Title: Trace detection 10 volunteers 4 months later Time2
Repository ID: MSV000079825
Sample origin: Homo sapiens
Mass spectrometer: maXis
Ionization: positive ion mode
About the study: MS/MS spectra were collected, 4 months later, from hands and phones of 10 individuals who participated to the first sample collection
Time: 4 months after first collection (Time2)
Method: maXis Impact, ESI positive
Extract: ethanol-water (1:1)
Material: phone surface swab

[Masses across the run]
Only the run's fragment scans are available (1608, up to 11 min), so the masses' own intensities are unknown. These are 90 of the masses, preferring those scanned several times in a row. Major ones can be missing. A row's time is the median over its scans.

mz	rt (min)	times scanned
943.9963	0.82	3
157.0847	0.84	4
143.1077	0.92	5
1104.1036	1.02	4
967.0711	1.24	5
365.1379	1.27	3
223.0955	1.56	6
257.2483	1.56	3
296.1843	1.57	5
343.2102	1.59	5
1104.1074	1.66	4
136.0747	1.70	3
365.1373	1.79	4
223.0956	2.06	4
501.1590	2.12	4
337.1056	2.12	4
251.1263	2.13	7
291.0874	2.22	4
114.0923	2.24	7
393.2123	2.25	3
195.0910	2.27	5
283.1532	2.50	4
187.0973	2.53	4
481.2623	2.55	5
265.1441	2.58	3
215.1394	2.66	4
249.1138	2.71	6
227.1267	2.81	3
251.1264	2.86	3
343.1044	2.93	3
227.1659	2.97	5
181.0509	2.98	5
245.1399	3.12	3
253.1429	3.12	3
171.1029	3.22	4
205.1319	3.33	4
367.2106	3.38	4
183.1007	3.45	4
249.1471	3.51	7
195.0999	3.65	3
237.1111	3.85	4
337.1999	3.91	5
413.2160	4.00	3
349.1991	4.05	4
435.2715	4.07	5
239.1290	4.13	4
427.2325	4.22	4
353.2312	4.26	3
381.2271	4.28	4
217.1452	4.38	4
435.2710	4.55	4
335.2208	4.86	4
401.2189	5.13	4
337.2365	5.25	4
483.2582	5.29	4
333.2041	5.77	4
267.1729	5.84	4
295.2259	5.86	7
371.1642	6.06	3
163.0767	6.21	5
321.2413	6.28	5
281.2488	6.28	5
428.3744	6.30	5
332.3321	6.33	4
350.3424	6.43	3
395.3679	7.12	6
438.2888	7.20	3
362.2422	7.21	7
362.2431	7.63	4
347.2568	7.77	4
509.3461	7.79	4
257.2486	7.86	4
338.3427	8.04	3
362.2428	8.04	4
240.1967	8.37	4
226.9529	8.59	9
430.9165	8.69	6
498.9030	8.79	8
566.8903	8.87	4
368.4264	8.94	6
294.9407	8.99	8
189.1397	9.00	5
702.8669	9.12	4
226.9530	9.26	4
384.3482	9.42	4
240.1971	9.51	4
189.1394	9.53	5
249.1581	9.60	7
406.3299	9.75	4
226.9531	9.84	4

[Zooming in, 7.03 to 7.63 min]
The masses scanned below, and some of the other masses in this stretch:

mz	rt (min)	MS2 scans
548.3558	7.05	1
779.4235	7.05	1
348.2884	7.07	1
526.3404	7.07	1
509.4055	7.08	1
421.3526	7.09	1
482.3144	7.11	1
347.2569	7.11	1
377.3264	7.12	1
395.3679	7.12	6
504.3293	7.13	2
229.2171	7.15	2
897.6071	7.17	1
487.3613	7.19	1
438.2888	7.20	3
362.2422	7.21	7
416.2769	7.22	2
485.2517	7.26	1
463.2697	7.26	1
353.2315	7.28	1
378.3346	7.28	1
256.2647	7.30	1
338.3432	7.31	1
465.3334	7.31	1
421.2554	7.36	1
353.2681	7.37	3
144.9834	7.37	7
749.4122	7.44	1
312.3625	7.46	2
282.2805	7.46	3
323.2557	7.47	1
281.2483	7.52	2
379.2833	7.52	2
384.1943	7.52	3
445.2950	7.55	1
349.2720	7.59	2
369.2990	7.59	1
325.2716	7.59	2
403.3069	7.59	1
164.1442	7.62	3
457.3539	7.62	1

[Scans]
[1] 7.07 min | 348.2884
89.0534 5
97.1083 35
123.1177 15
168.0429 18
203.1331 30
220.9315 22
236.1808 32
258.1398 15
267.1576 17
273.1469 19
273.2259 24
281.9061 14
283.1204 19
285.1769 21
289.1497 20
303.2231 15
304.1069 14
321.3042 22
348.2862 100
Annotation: Ion formula probably C22H38NO2+. A better scan would help confirm this. Some main peaks are unassigned, so the spectrum may be mixed.

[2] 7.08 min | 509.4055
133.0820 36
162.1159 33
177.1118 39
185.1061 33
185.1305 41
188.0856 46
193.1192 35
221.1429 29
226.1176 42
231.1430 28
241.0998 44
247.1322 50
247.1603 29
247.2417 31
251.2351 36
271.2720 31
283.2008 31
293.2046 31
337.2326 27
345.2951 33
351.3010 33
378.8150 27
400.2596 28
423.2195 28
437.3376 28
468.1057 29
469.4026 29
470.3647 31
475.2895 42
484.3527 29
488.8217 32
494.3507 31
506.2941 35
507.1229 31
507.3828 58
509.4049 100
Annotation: Ion formula probably C27H57O8+. A better scan would help confirm this. Some main peaks are unassigned, so the spectrum may be mixed.

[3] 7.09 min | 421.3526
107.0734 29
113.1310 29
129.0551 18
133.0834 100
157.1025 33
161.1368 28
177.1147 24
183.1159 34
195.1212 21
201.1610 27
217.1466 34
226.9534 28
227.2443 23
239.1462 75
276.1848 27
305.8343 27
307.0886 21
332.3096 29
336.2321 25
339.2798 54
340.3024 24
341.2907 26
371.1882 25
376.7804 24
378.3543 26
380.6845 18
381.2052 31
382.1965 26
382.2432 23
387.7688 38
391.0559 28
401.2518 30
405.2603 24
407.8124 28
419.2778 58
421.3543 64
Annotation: Ion formula probably C23H49O6+. A better scan would help confirm this. Some main peaks are unassigned, so the spectrum may be mixed.

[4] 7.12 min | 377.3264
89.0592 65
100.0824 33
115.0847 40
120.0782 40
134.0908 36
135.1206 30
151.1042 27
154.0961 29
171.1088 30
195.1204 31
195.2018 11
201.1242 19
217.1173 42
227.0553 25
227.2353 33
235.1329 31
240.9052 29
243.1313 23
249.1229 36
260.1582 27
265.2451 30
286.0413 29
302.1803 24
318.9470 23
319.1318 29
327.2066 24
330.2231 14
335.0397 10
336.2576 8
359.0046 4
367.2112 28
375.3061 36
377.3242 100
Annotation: Ion formula probably C21H45O5+. A better scan would help confirm this. Some main peaks are unassigned, so the spectrum may be mixed.

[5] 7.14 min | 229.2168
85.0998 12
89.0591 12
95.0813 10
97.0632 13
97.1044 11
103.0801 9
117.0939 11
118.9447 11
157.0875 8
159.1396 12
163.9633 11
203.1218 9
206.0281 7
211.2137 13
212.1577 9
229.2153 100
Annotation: Ion formula probably C14H29O2+.

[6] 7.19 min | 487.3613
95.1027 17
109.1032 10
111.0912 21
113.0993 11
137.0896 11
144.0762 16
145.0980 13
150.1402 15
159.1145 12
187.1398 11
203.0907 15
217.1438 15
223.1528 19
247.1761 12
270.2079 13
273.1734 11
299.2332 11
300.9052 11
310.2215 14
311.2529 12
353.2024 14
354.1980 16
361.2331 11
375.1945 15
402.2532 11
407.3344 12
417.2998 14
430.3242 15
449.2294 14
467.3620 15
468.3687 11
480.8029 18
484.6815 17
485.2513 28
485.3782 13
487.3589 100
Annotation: Ion formula probably C25H52NaO7+. This ion alone may not settle the call. Some main peaks are unassigned, so the spectrum may be mixed.

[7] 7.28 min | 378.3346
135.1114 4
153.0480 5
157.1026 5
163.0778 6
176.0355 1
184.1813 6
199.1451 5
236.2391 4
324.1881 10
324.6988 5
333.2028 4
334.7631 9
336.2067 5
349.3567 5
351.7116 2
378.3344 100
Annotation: The ion is C22H45NNaO2+. This ion alone may not settle the call.

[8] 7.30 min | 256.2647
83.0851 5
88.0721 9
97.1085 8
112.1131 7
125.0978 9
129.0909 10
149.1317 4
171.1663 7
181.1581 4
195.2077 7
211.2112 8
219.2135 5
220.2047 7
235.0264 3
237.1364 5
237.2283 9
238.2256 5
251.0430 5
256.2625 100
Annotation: Ion formula probably C16H34NO+. A better scan would help confirm this.

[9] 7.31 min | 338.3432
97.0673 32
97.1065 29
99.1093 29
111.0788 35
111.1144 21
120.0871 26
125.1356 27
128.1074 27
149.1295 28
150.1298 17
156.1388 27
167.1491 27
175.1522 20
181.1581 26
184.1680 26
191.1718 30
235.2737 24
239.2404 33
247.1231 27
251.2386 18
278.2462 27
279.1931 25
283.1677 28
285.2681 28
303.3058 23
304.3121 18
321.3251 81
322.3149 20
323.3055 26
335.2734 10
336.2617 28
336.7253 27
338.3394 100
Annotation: Ion formula probably C22H44NO+. A better scan would help confirm this. Some main peaks are unassigned, so the spectrum may be mixed.

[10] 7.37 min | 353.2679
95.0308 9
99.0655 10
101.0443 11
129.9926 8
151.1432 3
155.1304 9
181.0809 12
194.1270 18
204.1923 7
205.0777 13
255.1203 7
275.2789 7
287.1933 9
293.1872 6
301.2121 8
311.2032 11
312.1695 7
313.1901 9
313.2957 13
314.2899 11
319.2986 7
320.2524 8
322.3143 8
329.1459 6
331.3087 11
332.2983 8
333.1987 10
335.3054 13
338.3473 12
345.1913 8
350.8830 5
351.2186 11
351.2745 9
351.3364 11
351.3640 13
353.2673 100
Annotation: Ion formula probably C19H38NaO4+. This ion alone may not settle the call.

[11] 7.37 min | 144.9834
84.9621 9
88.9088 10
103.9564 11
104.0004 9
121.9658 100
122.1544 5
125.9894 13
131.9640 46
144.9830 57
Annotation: Probably not a sample metabolite as such: chromium adduct ion, CrC2H7NO3+.

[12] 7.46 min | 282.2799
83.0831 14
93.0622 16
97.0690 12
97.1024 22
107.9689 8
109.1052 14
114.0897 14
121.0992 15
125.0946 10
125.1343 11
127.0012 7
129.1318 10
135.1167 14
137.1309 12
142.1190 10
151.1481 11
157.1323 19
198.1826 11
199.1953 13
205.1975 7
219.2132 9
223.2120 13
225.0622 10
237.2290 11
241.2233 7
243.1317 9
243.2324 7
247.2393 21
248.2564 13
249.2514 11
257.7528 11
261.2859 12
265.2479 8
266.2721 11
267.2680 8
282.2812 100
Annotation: Ion formula probably C18H36NO+.

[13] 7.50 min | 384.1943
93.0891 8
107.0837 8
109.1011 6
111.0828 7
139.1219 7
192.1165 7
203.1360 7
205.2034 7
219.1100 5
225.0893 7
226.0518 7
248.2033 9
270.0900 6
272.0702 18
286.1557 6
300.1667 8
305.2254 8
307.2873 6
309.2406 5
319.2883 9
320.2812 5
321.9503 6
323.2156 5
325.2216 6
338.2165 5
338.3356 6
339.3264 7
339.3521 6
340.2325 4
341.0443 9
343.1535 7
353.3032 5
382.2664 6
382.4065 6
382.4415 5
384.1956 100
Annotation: Ion formula probably C24H27NNaO2+. This ion alone may not settle the call.

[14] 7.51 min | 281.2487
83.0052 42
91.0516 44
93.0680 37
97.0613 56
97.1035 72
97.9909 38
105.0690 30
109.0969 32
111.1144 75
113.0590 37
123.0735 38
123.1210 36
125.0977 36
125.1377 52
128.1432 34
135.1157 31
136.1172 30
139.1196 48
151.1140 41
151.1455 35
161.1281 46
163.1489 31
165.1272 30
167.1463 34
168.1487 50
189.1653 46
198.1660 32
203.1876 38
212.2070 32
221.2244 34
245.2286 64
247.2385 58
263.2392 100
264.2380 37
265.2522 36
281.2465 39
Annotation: Ion formula probably C18H33O2+. Some main peaks are unassigned, so the spectrum may be mixed.

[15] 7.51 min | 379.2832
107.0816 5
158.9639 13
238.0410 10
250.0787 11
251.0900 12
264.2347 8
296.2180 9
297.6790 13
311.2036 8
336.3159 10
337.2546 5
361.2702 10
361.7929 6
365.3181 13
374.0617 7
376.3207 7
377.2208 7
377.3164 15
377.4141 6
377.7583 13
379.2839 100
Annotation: Ion formula probably C21H40NaO4+. This ion alone may not settle the call.

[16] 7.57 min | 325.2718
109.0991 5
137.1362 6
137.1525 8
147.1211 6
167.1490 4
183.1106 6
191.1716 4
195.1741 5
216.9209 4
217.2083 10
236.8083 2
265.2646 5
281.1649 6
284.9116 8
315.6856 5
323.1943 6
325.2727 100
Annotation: The ion is C18H38NaO3+. This ion alone may not settle the call.

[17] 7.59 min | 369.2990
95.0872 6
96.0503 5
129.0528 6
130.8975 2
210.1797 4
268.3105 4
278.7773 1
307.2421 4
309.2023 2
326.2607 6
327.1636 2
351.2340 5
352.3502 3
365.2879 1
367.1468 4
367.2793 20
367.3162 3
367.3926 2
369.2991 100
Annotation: Ion formula probably C20H42NaO4+. This ion alone may not settle the call.

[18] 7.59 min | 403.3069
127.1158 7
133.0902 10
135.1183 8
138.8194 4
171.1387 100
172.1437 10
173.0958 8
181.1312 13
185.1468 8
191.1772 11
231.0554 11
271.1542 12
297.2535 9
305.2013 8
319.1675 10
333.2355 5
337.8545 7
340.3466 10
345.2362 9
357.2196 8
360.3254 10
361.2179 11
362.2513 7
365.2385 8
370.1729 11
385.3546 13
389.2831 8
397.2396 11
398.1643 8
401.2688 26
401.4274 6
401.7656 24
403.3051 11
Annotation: Tentatively Triethylene glycol bis(2-ethylhexanoate), CCCCC(CC)C(=O)OCCOCCOCCOC(=O)C(CC)CCCC or a related isomer (C22H42O6, [M+H]+). Some main peaks are unassigned, so the spectrum may be mixed.

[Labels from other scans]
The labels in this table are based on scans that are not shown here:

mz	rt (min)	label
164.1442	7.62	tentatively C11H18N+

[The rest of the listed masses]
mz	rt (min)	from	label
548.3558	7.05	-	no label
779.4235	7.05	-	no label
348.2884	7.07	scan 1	tentatively C22H38NO2+ (the spectrum may be mixed)
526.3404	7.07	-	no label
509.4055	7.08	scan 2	tentatively C27H57O8+ (the spectrum may be mixed)
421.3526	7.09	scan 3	tentatively C23H49O6+ (the spectrum may be mixed)
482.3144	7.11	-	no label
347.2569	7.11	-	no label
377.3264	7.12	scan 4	tentatively C21H45O5+ (the spectrum may be mixed)
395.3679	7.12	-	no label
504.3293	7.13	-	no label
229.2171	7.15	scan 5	tentatively C14H29O2+
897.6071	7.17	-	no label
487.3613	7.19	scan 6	tentatively C25H52NaO7+ (the spectrum may be mixed)
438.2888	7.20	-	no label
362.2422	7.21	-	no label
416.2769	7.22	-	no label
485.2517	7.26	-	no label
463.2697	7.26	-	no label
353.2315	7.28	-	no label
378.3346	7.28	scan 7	probably C22H45NNaO2+
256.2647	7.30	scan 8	tentatively C16H34NO+
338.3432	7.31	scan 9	tentatively C22H44NO+ (the spectrum may be mixed)
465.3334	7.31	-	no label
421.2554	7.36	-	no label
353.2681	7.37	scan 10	tentatively C19H38NaO4+
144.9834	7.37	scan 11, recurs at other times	probably a chromium adduct ion (perhaps background, or a peak's tail)
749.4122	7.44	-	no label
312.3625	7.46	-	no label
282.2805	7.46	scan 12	tentatively C18H36NO+
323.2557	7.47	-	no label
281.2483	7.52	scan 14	tentatively C18H33O2+ (the spectrum may be mixed)
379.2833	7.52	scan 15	tentatively C21H40NaO4+
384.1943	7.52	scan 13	tentatively C24H27NNaO2+
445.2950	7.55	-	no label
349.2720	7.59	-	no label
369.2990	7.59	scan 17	tentatively C20H42NaO4+
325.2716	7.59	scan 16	probably C18H38NaO3+
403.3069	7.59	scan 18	tentatively Triethylene glycol bis(2-ethylhexanoate) or an isomer, C22H42O6 [M+H]+ (the spectrum may be mixed), usually a lab contaminant
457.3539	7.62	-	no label